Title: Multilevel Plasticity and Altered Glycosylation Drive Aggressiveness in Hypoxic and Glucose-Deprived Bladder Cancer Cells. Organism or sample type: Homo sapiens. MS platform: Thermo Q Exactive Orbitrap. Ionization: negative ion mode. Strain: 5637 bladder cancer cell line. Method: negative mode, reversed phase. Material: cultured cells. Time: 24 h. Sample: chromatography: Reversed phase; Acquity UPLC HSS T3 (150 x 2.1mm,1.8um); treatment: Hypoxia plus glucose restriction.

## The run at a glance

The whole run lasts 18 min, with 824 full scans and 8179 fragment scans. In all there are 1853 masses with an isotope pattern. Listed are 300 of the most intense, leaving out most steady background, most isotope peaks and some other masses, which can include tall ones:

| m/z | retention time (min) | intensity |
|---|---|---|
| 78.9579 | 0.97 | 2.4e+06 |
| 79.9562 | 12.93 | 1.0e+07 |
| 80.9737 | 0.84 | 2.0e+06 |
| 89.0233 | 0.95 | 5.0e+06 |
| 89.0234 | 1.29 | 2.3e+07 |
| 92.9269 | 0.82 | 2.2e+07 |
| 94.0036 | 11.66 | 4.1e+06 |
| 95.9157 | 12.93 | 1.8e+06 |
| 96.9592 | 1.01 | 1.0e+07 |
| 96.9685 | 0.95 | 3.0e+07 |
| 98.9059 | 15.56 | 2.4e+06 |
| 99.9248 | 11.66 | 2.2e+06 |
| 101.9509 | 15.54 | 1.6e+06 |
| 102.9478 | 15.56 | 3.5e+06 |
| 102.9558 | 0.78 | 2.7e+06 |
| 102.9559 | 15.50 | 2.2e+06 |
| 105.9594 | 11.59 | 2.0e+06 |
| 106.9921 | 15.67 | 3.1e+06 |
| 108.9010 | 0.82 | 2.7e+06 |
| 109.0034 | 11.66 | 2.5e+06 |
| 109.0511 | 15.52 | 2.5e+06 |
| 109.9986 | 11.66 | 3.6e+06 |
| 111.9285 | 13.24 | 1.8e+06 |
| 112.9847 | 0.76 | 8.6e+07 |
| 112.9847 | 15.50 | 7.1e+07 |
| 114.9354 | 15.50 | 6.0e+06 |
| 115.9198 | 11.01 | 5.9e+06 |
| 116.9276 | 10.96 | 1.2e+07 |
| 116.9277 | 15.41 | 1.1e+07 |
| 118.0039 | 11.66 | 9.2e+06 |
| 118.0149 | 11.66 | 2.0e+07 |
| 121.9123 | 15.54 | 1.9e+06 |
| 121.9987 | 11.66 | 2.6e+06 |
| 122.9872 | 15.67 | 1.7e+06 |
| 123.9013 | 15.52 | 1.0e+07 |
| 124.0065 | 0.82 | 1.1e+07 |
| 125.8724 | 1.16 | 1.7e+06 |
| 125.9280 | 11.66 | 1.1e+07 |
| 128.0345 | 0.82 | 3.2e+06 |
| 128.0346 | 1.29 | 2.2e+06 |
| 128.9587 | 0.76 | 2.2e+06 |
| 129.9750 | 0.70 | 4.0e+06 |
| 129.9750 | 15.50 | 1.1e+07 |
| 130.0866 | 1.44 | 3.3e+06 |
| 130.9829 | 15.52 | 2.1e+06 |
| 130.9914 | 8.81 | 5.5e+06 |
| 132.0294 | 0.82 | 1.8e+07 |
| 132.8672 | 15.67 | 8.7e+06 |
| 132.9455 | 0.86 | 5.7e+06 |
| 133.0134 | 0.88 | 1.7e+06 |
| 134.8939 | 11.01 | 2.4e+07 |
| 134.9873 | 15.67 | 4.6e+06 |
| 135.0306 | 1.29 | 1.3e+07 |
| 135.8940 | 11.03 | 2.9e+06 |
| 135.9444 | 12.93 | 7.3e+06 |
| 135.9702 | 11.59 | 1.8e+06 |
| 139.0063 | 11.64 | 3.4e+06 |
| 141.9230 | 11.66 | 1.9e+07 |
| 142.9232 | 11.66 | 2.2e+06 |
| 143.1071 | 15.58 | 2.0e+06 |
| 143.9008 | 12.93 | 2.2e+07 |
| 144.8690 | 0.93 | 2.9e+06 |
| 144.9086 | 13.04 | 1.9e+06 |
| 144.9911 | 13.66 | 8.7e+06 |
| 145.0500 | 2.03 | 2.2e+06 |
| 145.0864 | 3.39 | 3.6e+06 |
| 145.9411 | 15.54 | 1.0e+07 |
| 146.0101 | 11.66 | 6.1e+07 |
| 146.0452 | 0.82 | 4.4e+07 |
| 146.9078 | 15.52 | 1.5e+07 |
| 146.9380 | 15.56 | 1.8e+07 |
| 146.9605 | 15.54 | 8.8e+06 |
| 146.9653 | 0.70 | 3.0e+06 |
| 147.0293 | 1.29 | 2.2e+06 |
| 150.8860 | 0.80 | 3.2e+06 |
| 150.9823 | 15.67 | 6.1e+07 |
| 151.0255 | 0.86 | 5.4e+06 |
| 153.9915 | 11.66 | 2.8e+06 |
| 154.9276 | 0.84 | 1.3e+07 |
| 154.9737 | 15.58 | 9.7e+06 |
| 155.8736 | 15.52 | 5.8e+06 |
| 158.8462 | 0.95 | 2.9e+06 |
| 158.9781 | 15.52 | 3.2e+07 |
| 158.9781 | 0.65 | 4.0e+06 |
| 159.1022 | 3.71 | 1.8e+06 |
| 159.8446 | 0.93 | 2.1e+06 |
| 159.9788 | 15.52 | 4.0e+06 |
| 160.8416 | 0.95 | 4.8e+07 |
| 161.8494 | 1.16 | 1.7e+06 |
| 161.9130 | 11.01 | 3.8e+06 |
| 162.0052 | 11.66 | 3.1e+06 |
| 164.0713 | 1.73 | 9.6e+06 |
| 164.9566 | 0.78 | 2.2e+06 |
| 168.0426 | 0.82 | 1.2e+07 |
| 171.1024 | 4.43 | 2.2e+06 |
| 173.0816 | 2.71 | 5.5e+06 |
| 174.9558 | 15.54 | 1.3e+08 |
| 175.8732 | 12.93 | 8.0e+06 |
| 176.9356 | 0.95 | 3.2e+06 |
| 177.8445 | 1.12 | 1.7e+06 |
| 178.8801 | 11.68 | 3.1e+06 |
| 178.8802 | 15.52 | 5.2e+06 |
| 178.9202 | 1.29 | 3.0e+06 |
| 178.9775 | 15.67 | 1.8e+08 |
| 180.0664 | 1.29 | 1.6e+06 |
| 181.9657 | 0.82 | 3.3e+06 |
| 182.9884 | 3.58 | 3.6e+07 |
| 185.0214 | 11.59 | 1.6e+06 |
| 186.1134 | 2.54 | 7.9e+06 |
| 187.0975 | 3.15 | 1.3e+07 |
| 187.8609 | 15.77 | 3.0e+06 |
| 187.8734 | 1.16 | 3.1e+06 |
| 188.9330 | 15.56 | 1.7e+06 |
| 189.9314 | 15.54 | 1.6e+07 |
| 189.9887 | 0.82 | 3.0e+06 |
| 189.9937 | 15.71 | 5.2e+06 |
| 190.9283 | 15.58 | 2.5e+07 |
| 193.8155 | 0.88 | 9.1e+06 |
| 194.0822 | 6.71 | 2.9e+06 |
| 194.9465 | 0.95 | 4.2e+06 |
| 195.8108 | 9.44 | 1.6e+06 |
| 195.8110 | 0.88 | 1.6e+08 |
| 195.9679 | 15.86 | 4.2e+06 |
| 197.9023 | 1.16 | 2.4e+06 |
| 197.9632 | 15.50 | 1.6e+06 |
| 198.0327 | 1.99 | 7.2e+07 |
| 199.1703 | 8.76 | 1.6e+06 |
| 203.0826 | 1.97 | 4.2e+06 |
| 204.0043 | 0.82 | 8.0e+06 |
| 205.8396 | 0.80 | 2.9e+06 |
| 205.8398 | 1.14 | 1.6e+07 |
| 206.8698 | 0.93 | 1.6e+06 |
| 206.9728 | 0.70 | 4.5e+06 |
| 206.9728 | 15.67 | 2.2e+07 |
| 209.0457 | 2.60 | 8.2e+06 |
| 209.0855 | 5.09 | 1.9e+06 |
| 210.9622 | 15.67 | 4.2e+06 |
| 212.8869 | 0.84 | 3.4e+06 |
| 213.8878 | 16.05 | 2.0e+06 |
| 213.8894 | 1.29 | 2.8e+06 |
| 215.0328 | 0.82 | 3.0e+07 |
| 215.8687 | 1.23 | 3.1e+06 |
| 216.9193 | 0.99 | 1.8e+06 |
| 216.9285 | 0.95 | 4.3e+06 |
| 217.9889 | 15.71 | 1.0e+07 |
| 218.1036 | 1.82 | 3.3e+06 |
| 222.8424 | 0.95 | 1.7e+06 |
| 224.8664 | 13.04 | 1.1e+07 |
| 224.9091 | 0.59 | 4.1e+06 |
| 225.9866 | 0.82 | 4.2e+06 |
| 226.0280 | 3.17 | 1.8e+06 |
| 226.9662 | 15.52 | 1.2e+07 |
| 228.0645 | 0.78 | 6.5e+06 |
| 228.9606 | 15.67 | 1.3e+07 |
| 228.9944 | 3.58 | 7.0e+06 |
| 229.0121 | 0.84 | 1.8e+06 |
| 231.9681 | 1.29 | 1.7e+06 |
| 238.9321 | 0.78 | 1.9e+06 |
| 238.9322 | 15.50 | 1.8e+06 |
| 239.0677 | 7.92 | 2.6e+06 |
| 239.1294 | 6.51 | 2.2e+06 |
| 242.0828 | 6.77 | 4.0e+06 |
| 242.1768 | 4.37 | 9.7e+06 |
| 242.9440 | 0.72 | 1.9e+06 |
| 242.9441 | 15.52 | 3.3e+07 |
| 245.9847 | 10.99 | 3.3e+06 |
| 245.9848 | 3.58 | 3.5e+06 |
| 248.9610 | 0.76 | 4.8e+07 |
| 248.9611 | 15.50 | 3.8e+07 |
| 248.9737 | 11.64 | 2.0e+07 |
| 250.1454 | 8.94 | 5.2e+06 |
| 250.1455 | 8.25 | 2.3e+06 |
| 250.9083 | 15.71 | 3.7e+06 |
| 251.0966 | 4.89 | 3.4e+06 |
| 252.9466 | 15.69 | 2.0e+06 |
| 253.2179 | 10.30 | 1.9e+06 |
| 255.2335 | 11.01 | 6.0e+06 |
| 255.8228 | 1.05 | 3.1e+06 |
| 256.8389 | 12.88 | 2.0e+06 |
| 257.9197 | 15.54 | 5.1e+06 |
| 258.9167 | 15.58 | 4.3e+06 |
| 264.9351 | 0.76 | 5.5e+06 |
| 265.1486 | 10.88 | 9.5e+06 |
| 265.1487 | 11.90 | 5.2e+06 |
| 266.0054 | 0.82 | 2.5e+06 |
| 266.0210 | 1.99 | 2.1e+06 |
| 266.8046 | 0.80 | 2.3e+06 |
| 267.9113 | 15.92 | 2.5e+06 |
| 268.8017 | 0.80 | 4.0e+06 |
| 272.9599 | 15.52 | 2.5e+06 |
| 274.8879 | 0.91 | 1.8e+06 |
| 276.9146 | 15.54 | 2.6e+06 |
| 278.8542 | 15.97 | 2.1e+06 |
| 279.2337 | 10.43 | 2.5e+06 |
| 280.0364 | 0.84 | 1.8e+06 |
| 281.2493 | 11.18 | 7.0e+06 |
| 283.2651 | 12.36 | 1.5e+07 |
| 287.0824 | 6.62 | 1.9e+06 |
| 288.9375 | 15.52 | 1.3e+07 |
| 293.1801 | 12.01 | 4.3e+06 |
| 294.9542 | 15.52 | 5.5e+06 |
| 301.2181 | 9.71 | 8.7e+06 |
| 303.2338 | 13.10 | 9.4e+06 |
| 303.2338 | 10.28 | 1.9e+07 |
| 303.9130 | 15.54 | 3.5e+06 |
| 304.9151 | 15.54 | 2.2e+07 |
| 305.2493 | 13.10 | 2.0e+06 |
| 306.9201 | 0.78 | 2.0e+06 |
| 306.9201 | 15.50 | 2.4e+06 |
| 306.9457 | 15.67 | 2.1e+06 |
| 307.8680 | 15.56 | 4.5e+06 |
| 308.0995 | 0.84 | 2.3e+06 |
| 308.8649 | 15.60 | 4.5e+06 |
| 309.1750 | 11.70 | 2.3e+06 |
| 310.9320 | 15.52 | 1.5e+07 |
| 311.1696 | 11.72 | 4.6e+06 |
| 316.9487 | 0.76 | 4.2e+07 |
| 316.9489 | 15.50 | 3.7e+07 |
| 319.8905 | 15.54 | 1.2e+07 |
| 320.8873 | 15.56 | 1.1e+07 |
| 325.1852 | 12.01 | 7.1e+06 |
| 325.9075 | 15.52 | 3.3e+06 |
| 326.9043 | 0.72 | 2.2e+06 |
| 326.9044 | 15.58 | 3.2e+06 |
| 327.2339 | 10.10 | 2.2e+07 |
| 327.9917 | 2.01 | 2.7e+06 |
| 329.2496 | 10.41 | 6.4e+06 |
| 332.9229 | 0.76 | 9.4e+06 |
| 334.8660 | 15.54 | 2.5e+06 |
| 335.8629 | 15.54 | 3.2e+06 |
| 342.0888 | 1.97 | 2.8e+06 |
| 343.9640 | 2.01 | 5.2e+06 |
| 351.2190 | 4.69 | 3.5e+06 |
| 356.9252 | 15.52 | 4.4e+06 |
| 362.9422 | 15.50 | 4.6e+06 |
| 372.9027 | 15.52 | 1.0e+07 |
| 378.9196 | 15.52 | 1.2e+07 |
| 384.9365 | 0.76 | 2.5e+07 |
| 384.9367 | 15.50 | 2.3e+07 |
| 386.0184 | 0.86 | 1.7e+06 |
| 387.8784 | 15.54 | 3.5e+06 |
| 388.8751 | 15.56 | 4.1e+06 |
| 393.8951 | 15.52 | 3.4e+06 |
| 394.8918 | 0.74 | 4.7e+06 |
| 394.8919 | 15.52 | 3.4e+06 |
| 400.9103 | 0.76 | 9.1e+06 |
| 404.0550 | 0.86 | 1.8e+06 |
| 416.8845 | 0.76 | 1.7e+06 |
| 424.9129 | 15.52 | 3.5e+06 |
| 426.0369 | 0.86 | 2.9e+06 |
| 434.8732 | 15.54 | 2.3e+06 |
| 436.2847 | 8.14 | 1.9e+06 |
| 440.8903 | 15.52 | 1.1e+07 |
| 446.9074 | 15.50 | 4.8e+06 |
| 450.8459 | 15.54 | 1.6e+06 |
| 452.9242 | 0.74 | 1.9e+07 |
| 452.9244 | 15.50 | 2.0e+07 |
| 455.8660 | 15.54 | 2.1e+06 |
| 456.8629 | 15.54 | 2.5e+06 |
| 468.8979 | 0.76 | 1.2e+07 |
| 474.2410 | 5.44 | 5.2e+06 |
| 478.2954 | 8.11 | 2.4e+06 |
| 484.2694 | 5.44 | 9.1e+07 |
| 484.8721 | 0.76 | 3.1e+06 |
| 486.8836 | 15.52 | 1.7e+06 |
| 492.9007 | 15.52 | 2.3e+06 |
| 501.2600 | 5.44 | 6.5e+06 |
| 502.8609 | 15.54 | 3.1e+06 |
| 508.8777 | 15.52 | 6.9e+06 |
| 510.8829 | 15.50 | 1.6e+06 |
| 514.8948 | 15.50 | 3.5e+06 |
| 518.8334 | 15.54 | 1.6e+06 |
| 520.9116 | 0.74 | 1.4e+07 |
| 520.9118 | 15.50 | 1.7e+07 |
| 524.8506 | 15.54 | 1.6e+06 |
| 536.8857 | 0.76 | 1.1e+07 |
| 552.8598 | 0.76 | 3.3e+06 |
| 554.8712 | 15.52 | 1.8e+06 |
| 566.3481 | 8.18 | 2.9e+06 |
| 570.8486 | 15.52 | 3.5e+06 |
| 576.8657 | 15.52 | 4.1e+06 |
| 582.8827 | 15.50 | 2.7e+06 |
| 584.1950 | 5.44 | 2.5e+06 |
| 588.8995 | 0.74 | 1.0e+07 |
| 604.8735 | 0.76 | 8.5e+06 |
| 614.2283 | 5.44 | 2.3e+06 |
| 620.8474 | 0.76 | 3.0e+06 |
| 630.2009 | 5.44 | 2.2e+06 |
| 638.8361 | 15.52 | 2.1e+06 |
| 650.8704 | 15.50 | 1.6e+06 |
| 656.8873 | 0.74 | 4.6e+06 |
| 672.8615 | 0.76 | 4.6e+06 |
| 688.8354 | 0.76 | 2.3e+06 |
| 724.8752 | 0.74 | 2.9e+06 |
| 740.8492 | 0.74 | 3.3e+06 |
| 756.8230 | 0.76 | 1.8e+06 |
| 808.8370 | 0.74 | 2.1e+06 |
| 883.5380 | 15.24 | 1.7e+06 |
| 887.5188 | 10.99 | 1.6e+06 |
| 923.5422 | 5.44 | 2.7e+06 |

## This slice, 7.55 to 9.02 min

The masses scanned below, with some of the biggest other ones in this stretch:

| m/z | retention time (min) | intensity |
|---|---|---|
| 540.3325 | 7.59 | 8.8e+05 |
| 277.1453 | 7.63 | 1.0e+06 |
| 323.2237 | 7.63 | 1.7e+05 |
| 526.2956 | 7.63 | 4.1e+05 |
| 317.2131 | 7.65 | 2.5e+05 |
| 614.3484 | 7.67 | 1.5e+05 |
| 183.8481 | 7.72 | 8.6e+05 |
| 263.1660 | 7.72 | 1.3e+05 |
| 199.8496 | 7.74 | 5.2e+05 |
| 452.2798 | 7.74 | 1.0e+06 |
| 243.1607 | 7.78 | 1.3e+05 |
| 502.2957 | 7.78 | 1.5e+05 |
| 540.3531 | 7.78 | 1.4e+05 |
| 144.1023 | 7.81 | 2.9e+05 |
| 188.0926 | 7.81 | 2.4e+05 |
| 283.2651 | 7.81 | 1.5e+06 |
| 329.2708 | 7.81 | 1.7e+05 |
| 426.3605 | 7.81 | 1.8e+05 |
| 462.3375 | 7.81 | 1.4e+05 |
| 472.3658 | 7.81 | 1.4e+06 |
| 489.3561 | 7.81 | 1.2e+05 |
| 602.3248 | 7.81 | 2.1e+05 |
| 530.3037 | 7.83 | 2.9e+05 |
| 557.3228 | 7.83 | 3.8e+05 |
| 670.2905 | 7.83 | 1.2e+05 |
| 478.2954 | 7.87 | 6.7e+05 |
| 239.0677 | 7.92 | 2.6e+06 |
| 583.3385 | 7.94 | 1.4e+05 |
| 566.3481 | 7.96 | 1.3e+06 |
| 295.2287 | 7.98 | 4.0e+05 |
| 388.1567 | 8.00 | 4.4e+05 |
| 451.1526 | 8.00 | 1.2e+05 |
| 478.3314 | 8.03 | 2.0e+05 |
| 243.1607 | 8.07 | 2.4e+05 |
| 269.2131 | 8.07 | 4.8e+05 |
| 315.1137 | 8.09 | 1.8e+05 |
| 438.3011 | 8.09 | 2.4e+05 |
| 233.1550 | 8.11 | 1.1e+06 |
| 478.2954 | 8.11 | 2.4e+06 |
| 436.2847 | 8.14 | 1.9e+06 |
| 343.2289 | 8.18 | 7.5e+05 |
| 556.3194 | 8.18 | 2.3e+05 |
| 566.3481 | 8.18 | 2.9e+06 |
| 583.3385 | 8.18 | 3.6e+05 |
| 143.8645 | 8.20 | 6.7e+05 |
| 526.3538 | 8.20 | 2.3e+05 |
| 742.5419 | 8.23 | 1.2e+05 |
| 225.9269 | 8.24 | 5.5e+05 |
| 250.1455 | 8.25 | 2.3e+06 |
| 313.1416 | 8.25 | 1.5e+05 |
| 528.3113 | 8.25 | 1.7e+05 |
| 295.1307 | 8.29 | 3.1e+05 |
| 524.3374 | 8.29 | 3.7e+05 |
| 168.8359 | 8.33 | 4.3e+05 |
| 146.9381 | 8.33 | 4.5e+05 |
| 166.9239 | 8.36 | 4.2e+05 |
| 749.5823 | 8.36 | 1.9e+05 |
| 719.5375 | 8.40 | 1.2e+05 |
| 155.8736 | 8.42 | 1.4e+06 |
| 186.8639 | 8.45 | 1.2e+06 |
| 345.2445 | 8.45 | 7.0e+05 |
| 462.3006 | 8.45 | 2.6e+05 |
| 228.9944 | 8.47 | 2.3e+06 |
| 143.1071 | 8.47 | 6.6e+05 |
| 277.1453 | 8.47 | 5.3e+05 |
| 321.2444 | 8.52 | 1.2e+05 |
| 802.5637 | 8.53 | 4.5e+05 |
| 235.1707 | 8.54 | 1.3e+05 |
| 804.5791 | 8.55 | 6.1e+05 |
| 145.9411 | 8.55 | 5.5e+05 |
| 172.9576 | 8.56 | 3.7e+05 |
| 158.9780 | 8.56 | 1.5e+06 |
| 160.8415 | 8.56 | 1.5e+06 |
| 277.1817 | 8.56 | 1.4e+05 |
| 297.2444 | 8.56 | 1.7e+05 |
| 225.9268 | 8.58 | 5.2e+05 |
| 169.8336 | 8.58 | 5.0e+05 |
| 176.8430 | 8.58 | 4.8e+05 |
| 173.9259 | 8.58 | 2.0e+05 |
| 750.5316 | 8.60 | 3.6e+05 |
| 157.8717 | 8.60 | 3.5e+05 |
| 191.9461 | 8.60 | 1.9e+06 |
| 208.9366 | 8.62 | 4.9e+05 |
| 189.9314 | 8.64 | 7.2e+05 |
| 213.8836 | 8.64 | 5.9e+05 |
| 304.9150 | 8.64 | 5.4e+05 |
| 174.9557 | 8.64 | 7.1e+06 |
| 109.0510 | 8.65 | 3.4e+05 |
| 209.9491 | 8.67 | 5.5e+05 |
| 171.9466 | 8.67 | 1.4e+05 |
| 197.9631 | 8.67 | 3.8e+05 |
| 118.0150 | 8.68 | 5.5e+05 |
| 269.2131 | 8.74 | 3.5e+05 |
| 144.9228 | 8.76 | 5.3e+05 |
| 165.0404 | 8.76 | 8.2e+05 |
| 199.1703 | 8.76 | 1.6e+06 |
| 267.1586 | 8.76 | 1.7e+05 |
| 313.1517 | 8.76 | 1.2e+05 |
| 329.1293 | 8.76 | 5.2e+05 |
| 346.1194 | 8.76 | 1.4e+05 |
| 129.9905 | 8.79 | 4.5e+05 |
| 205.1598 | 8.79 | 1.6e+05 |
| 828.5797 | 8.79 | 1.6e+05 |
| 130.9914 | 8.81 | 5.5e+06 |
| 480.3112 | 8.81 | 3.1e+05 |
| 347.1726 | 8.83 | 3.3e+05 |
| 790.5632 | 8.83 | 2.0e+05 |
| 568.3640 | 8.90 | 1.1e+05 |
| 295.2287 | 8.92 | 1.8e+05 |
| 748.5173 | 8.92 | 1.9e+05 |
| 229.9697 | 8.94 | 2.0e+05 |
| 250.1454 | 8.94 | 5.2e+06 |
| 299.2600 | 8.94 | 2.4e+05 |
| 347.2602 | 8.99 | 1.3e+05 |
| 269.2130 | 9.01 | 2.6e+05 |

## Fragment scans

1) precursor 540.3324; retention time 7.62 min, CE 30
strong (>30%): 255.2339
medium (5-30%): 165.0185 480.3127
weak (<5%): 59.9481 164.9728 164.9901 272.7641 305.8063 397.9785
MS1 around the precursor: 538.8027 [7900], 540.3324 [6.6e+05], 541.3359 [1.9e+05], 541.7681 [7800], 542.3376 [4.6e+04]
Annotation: Fragments are those of a lysophosphatidylcholine. Mass fits LPC 16:0, C24H50NO7P, as [M+HCOO]-.
Peak formulas, by exact mass:
- 255.2339 C16H31O2-
- 480.3127 C23H47NO7P- (loss of C2H4O2)

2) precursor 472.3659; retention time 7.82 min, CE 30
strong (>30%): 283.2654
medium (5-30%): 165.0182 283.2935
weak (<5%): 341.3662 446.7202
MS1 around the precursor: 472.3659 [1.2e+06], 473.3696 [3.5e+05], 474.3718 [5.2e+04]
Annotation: Ranked ion formulas (unconfirmed): C26H50NO6- 0.14.

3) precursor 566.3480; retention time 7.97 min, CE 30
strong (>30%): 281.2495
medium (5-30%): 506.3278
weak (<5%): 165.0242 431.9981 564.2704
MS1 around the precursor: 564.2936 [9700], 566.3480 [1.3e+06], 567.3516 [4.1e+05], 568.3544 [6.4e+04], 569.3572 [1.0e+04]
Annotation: Level 3: LPC 18:1 | C26H52NO7P | [M+HCOO]-. Double-bond position and branching are not determined.
Peak formulas, by exact mass:
- 281.2495 C18H33O2-
- 506.3278 C25H49NO7P- (loss of C2H4O2)

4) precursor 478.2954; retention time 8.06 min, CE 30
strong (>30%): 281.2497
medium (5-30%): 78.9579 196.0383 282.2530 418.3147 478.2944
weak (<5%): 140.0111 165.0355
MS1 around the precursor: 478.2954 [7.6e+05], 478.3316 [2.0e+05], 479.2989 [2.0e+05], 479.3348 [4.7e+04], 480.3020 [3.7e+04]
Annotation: Lipid: LPE 18:1 (C23H46NO7P, [M-H]-).
Peak formulas, by exact mass:
- 196.0383 C5H11NO5P-
- 281.2497 C18H33O2- (loss of C5H12NO5P)
- 478.2944 C23H45NO7P- precursor

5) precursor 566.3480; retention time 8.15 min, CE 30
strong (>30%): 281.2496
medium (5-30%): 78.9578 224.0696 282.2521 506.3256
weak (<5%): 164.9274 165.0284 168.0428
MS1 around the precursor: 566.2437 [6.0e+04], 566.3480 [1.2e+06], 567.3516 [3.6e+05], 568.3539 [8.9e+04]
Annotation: LPC 18:1, C26H52NO7P, [M+HCOO]-; lysophosphatidylcholine by its class-specific fragments.
Peak formulas, by exact mass:
- 168.0428 C4H11NO4P-
- 224.0696 C7H15NO5P-
- 281.2496 C18H33O2-
- 506.3256 C25H49NO7P- (loss of C2H4O2)

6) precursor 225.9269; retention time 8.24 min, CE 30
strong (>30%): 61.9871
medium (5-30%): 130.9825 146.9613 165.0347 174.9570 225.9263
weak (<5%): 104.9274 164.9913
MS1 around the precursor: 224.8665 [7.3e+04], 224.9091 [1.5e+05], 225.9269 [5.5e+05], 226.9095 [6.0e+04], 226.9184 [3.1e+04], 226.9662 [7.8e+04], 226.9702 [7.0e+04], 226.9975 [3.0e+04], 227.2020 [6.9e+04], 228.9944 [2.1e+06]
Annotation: Likely inorganic or metal-containing ion. This scan alone may not settle the call.

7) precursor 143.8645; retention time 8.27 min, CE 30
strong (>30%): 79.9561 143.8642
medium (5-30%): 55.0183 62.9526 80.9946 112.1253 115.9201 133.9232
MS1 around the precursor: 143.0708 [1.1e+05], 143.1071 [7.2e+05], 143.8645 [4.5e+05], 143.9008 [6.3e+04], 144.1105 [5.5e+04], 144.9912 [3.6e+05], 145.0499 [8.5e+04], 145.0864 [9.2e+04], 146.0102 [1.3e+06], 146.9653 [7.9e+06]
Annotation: Likely inorganic or metal-containing ion. This scan alone may not settle the call. The spectrum may be mixed.

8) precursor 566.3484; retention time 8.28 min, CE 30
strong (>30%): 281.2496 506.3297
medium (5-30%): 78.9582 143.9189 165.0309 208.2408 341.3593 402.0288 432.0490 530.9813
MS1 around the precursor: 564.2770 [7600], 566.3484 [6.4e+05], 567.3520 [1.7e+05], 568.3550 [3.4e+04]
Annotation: lysophosphatidylcholine; LPC 18:1; C26H52NO7P; [M+HCOO]-. The chain is known only by its carbons and double bonds.
Peak formulas, by exact mass:
- 281.2496 C18H33O2-
- 506.3297 C25H49NO7P- (loss of C2H4O2)

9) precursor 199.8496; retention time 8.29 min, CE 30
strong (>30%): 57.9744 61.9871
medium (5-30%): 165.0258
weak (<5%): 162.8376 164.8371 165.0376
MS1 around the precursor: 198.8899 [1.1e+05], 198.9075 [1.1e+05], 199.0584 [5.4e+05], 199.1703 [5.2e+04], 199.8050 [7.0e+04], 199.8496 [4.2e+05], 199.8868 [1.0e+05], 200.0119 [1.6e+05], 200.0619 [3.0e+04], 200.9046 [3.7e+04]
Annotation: Likely inorganic or metal-containing ion. This scan alone may not settle the call. The spectrum may be mixed.

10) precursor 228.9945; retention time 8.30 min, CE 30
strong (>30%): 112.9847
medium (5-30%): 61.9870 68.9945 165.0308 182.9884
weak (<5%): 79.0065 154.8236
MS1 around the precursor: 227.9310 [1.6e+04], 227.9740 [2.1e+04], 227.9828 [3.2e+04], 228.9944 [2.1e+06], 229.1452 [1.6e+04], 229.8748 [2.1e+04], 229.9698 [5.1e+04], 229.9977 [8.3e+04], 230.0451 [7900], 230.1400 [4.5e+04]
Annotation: Ion formula C4H3F6O4-; adduct and structure open. This scan alone may not settle the call.

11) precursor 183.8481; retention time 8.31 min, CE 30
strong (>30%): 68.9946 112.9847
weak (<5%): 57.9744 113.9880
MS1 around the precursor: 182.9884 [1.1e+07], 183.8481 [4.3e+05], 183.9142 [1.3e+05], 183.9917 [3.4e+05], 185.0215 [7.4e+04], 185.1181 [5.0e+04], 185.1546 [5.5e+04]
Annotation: Likely inorganic or metal-containing ion. The spectrum may be mixed.

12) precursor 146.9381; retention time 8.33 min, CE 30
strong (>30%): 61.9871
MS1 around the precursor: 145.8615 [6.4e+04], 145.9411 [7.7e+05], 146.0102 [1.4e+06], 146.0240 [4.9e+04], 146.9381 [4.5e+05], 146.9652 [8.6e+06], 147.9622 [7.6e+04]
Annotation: Likely inorganic or metal-containing ion. This scan alone may not settle the call. The spectrum may be mixed.

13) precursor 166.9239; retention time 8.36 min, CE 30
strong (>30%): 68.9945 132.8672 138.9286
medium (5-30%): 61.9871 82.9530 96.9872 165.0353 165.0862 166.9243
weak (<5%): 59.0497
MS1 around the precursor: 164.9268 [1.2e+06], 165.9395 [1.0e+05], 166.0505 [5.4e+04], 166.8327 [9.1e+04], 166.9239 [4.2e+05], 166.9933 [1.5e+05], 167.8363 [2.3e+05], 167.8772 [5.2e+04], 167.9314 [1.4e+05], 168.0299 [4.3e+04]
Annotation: Likely inorganic or metal-containing ion.

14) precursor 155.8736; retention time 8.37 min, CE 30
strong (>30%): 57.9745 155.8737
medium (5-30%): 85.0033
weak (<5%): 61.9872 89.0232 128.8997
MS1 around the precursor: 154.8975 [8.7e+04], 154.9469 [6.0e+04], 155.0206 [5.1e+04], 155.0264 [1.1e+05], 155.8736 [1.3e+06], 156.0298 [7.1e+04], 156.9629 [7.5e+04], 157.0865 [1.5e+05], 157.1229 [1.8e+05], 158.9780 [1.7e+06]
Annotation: Likely inorganic or metal-containing ion.

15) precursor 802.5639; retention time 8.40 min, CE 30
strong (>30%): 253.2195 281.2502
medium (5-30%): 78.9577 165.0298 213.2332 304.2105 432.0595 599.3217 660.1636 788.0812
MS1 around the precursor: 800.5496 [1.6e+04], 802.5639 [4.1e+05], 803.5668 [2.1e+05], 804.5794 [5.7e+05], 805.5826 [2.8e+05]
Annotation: Ion formula probably C43H81NO10P-. This scan alone may not settle the call.

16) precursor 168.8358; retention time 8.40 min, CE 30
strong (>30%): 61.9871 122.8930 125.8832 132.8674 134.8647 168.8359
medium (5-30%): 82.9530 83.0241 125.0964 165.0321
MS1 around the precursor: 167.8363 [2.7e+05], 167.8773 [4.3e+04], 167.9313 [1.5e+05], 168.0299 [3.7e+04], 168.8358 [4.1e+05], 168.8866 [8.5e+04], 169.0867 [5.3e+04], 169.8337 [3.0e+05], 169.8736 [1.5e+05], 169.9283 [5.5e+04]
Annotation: Likely inorganic or metal-containing ion.

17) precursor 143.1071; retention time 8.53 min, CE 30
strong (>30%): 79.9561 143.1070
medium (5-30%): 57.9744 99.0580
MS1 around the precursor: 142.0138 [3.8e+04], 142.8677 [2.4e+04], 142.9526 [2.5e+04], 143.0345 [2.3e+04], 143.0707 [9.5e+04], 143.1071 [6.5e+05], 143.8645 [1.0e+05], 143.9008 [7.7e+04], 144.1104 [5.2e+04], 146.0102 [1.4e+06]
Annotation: Likely inorganic or metal-containing ion. This scan alone may not settle the call.

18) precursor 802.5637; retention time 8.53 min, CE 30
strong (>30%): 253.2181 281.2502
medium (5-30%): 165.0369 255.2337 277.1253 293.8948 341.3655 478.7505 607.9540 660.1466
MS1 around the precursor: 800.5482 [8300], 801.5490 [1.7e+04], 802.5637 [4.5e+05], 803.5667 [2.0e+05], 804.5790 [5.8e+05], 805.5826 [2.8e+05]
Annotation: Ion formula probably C43H81NO10P-. Class: Glycerophospholipids.
Peak formulas, by exact mass:
- 253.2181 C16H29O2-
- 255.2337 C16H31O2-
- 277.1253 C19H17O2-
- 281.2502 C18H33O2-

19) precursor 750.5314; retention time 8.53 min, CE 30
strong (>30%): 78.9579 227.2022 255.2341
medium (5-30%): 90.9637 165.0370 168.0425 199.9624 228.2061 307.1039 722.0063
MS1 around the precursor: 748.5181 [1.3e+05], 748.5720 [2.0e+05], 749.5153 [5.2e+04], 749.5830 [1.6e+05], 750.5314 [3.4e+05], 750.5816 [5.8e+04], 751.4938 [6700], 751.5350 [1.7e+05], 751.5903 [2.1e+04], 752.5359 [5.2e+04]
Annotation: Ion C39H77NO10P-, likely [M+HCOO]- of C38H76NO8P; structure open. Class: Glycerophospholipids. This scan alone may not settle the call.
Peak formulas, by exact mass:
- 168.0425 C8H8O4-•
- 227.2022 C14H27O2-
- 255.2341 C16H31O2-

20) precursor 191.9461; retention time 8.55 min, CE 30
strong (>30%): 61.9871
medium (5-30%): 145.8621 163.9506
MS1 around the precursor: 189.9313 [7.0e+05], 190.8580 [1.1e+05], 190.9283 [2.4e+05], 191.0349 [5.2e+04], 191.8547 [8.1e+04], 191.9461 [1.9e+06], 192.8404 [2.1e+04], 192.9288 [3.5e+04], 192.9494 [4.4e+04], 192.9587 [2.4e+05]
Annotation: Likely inorganic or metal-containing ion.

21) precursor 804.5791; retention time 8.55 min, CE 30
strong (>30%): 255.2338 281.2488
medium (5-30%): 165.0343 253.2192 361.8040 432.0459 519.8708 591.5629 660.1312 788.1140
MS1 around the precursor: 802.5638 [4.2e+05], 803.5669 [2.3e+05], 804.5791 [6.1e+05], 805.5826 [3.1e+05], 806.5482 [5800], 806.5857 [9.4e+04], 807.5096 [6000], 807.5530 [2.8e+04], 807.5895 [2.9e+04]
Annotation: Probably PC 34:1, C42H82NO8P, as [M+HCOO]-.
Peak formulas, by exact mass:
- 253.2192 C16H29O2-
- 255.2338 C16H31O2-
- 281.2488 C18H33O2-

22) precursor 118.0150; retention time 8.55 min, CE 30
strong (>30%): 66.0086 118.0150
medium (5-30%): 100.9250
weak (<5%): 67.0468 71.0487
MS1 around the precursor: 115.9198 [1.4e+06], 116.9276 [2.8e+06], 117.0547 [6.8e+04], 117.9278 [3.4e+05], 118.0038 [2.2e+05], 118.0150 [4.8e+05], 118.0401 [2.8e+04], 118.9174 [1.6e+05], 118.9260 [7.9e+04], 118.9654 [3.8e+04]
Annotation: Ion formula probably C3H4NO4-. This scan alone may not settle the call. The spectrum may be mixed.

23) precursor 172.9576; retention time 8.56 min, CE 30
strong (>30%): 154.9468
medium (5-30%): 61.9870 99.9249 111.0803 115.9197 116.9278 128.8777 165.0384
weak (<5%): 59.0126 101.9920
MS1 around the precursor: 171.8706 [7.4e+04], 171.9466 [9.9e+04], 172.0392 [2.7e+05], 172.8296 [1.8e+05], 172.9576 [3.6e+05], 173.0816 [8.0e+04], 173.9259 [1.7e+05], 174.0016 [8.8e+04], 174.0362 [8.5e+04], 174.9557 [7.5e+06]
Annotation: Likely inorganic or metal-containing ion. The spectrum may be mixed.

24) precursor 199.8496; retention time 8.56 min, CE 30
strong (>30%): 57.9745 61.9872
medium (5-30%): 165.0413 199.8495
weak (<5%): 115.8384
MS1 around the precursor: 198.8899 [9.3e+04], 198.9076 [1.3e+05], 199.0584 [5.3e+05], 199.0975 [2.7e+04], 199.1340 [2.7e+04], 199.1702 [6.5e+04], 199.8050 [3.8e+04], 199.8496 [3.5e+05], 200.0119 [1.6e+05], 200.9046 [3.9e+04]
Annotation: Likely inorganic or metal-containing ion. This scan alone may not settle the call. The spectrum may be mixed.

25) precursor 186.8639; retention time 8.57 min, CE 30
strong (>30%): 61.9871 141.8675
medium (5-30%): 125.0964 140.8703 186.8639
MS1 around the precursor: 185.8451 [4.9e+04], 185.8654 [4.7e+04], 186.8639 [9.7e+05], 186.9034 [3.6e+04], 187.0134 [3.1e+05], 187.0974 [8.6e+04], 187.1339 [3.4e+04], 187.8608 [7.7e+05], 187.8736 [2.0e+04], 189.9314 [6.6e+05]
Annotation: Likely inorganic or metal-containing ion.

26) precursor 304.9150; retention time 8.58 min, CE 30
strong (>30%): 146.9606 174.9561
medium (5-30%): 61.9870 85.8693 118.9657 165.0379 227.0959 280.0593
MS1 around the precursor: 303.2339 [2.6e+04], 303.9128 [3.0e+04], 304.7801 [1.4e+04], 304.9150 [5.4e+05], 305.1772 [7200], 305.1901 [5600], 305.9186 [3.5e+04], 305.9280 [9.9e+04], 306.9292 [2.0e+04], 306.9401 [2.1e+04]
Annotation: Likely inorganic or metal-containing ion.

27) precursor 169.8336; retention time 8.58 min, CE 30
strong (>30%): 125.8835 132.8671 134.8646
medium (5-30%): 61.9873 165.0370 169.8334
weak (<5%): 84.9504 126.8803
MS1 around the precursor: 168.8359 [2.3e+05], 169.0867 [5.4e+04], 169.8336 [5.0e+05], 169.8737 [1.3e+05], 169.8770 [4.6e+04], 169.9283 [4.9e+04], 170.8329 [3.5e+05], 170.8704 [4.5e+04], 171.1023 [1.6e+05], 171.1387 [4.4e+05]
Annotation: Likely inorganic or metal-containing ion.

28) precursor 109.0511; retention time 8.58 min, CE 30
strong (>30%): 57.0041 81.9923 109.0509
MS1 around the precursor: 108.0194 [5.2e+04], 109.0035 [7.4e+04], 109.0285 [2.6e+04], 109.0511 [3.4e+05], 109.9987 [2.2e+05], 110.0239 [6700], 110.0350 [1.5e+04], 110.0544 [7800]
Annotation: Ion formula probably C3H9O4-. This scan alone may not settle the call.

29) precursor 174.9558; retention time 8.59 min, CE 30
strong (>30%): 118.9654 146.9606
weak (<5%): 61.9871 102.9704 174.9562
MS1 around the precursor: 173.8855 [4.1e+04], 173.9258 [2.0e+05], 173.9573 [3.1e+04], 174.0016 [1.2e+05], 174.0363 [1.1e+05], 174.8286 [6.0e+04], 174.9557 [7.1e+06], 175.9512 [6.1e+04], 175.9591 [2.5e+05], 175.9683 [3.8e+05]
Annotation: Likely inorganic or metal-containing ion.

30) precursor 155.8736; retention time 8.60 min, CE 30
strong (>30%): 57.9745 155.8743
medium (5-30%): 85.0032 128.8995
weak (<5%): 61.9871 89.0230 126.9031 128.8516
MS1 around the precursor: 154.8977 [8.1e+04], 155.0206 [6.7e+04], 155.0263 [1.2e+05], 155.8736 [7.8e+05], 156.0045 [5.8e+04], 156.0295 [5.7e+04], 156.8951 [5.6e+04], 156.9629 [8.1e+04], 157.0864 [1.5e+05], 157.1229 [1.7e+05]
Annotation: Likely inorganic or metal-containing ion.

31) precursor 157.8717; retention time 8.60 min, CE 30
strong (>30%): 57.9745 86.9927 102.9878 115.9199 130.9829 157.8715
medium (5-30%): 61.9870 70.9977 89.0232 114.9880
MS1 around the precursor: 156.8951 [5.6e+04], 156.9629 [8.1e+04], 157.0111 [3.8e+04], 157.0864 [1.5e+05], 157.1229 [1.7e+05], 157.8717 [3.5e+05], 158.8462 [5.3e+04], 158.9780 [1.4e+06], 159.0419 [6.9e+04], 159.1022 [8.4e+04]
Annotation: Likely inorganic or metal-containing ion. The spectrum may be mixed.

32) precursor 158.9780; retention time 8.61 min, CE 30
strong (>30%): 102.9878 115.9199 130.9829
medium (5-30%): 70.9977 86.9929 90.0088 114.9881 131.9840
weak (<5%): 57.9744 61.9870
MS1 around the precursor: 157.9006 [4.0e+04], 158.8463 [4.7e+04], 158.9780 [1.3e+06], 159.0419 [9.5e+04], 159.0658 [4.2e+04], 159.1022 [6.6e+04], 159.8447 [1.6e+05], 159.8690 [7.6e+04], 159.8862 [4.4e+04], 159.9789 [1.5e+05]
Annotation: Neutral losses: CO to 130.9829, CO2 to 114.9881.

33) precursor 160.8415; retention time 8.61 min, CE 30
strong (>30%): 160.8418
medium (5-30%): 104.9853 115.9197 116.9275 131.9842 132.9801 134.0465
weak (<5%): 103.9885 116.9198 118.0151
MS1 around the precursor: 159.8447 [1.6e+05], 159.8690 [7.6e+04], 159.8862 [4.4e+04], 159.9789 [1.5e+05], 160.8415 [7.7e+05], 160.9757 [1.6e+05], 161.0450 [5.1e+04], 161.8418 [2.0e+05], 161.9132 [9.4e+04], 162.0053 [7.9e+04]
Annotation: Likely inorganic or metal-containing ion.

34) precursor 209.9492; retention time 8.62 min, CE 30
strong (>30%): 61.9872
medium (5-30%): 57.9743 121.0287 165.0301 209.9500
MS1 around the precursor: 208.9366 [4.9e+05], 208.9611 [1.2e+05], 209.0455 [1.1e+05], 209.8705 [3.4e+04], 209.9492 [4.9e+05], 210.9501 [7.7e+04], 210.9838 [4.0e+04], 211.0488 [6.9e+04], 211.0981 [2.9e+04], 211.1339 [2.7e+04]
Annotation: Likely inorganic or metal-containing ion. This scan alone may not settle the call.

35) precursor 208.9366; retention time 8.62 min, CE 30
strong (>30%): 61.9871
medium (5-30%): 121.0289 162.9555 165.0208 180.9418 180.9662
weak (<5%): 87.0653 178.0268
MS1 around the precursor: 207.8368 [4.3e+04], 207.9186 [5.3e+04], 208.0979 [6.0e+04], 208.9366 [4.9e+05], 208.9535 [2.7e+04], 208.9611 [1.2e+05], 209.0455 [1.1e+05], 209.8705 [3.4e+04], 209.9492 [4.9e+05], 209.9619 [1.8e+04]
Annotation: Likely inorganic or metal-containing ion.

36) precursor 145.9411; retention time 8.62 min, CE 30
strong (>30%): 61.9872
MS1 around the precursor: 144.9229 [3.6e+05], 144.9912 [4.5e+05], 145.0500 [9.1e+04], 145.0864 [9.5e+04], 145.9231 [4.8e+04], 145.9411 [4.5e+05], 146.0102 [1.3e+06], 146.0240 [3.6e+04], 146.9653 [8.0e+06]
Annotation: Likely inorganic or metal-containing ion. The spectrum may be mixed.

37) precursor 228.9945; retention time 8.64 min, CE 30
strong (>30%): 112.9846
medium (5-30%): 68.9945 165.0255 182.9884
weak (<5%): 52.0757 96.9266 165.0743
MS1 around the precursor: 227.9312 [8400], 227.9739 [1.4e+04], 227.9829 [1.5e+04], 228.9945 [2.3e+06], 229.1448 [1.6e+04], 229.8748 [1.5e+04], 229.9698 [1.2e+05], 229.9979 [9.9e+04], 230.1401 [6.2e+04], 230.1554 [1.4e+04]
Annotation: Ion formula C4H3F6O4-; adduct and structure open. This ion alone may not settle the call.

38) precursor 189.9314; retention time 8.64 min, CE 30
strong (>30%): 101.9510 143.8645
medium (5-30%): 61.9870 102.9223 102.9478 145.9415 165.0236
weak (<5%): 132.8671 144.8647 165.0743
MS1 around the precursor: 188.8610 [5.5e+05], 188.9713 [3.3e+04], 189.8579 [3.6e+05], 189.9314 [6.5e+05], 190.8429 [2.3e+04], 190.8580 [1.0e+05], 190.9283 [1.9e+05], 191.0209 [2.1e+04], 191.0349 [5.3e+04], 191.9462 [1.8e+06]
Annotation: Likely inorganic or metal-containing ion.

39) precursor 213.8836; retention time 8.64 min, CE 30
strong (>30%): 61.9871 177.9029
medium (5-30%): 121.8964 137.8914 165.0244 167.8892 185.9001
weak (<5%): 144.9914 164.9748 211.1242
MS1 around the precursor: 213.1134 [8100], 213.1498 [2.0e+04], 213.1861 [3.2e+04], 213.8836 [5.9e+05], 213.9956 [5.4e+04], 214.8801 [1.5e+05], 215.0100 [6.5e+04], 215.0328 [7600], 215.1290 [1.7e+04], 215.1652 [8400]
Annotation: Likely inorganic or metal-containing ion.

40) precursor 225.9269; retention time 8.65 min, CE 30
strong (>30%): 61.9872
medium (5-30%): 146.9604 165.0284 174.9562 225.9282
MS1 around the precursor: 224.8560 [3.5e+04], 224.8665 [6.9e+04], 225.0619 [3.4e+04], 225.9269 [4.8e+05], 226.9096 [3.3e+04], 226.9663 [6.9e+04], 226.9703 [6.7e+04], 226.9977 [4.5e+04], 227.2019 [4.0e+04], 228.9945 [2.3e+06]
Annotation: Likely inorganic or metal-containing ion. This scan alone may not settle the call.

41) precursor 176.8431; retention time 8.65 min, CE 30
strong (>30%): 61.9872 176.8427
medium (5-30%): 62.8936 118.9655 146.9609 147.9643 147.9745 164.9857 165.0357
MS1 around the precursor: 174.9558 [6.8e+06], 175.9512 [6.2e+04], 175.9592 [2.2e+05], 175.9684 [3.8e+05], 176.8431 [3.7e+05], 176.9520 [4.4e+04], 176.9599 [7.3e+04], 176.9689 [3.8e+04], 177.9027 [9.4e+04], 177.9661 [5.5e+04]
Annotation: Likely inorganic or metal-containing ion.

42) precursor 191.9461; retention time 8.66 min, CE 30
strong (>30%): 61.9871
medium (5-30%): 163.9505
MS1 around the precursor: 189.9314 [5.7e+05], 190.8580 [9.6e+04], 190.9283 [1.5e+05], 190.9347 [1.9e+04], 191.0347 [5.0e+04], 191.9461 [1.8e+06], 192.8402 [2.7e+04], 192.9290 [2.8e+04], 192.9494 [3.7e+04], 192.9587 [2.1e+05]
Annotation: Likely inorganic or metal-containing ion.

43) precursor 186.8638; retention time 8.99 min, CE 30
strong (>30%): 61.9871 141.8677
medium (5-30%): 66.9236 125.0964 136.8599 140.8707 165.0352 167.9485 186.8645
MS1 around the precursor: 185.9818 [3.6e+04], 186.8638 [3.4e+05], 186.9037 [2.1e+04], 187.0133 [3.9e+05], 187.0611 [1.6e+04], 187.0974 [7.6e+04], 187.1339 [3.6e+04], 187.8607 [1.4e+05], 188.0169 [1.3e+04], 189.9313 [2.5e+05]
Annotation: Likely inorganic or metal-containing ion. The spectrum may be mixed.

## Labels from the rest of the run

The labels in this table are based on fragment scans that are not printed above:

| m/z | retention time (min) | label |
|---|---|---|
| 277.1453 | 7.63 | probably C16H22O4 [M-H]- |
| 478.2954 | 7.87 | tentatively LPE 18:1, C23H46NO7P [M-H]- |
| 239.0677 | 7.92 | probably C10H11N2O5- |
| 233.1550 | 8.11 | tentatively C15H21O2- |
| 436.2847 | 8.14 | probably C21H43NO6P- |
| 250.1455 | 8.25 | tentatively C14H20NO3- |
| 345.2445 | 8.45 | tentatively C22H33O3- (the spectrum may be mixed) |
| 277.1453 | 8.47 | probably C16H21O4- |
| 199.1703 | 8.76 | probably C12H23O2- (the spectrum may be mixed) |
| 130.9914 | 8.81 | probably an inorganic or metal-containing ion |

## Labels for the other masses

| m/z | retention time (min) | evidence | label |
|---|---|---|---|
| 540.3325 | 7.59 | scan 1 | LPC 16:0, C24H50NO7P [M+HCOO]- |
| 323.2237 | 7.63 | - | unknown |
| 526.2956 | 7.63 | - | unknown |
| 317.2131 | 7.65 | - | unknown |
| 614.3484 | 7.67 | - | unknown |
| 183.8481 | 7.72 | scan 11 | probably an inorganic or metal-containing ion |
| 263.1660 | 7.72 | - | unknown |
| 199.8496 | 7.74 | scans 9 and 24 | probably an inorganic or metal-containing ion |
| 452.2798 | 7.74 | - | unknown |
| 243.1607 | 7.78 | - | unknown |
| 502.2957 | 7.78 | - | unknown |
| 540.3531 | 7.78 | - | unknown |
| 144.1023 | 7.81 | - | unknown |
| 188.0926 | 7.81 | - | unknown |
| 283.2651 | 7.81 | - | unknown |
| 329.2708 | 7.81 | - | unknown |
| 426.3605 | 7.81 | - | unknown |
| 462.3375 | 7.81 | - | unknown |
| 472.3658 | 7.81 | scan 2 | unknown |
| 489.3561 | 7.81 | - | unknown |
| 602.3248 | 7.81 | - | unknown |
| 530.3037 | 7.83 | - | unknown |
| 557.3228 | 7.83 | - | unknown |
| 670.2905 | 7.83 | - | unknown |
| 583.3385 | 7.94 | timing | probably [M+NO3]- of the molecule that gives 566.3481 (LPC 18:1) |
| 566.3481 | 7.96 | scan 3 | LPC 18:1, C26H52NO7P [M+HCOO]- |
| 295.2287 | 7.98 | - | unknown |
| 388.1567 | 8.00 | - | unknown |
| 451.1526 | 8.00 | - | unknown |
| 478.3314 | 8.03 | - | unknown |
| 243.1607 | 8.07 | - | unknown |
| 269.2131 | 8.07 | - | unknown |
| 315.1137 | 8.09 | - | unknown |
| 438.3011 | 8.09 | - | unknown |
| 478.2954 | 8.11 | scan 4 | LPE 18:1, C23H46NO7P [M-H]- |
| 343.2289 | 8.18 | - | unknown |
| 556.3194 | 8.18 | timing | probably [M+Cl]- of the molecule that gives 566.3481 (LPC 18:1) |
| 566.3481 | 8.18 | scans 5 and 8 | LPC 18:1, C26H52NO7P [M+HCOO]- |
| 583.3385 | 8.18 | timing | probably [M+NO3]- of the molecule that gives 566.3481 (LPC 18:1) |
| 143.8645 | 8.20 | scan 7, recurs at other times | probably an inorganic or metal-containing ion (perhaps background, or a peak's tail) |
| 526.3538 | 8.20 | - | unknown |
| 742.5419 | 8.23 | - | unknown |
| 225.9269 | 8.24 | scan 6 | probably an inorganic or metal-containing ion |
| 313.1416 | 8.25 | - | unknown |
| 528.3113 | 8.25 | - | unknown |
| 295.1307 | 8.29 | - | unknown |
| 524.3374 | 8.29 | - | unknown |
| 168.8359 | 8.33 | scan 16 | probably an inorganic or metal-containing ion |
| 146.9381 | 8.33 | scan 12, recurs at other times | probably an inorganic or metal-containing ion (perhaps background, or a peak's tail) |
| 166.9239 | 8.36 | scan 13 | probably an inorganic or metal-containing ion |
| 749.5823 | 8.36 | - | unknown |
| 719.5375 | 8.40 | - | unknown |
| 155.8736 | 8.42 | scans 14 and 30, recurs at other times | probably an inorganic or metal-containing ion (perhaps background, or a peak's tail) |
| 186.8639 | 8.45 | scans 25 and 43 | probably an inorganic or metal-containing ion |
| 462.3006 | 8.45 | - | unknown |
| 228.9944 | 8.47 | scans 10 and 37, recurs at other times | probably C4H3F6O4- (perhaps background, or a peak's tail) |
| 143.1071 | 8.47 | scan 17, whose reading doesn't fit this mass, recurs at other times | unknown (perhaps background, or a peak's tail) |
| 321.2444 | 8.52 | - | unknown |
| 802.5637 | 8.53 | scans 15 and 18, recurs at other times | tentatively C43H81NO10P- (perhaps background, or a peak's tail) |
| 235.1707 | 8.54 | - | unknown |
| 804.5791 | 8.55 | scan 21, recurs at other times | likely PC 34:1, C42H82NO8P [M+HCOO]- (perhaps background, or a peak's tail) |
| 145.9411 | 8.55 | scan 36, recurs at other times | probably an inorganic or metal-containing ion (perhaps background, or a peak's tail) |
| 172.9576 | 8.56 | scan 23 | probably an inorganic or metal-containing ion |
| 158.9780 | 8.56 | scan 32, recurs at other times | unknown (perhaps background, or a peak's tail) |
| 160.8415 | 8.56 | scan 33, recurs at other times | probably an inorganic or metal-containing ion (perhaps background, or a peak's tail) |
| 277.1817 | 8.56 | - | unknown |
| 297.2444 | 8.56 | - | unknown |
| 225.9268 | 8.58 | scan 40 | probably an inorganic or metal-containing ion |
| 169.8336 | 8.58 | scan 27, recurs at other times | probably an inorganic or metal-containing ion (perhaps background, or a peak's tail) |
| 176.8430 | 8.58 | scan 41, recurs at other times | probably an inorganic or metal-containing ion (perhaps background, or a peak's tail) |
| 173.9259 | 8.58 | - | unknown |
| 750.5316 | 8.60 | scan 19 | probably C38H76NO8P [M+HCOO]- |
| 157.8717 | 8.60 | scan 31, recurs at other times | probably an inorganic or metal-containing ion (perhaps background, or a peak's tail) |
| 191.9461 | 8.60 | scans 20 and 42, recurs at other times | probably an inorganic or metal-containing ion (perhaps background, or a peak's tail) |
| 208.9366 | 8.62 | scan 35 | probably an inorganic or metal-containing ion |
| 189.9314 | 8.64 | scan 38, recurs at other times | probably an inorganic or metal-containing ion (perhaps background, or a peak's tail) |
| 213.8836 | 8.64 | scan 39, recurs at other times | probably an inorganic or metal-containing ion (perhaps background, or a peak's tail) |
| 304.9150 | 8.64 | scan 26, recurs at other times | probably an inorganic or metal-containing ion (perhaps background, or a peak's tail) |
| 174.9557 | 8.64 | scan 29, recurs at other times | probably an inorganic or metal-containing ion (perhaps background, or a peak's tail) |
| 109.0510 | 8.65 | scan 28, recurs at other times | tentatively C3H9O4- (perhaps background, or a peak's tail) |
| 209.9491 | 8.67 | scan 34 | probably an inorganic or metal-containing ion |
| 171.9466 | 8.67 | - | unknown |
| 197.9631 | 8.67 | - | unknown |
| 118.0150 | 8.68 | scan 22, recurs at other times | tentatively C3H4NO4- (the spectrum may be mixed) (perhaps background, or a peak's tail) |
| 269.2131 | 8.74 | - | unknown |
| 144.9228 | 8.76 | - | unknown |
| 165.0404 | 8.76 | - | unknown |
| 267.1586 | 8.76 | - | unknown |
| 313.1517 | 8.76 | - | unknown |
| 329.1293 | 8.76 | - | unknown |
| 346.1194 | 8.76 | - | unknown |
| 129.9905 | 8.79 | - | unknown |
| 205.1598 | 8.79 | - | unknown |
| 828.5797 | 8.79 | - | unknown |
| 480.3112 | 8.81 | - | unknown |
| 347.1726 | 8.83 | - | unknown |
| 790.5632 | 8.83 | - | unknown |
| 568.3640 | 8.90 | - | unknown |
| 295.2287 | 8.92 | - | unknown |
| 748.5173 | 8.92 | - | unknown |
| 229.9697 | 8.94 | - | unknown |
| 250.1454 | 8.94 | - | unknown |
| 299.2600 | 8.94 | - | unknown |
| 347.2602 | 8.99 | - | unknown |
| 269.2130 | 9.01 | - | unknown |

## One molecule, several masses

- At 7.96 min, 2 masses probably come from one molecule, LPC 18:1 (C26H52NO7P): 566.3481 [M+HCOO]- and 583.3385 [M+NO3]-.
- At 8.18 min, 3 masses probably come from one molecule, LPC 18:1 (C26H52NO7P): 566.3481 [M+HCOO]-, 556.3194 [M+Cl]- and 583.3385 [M+NO3]-.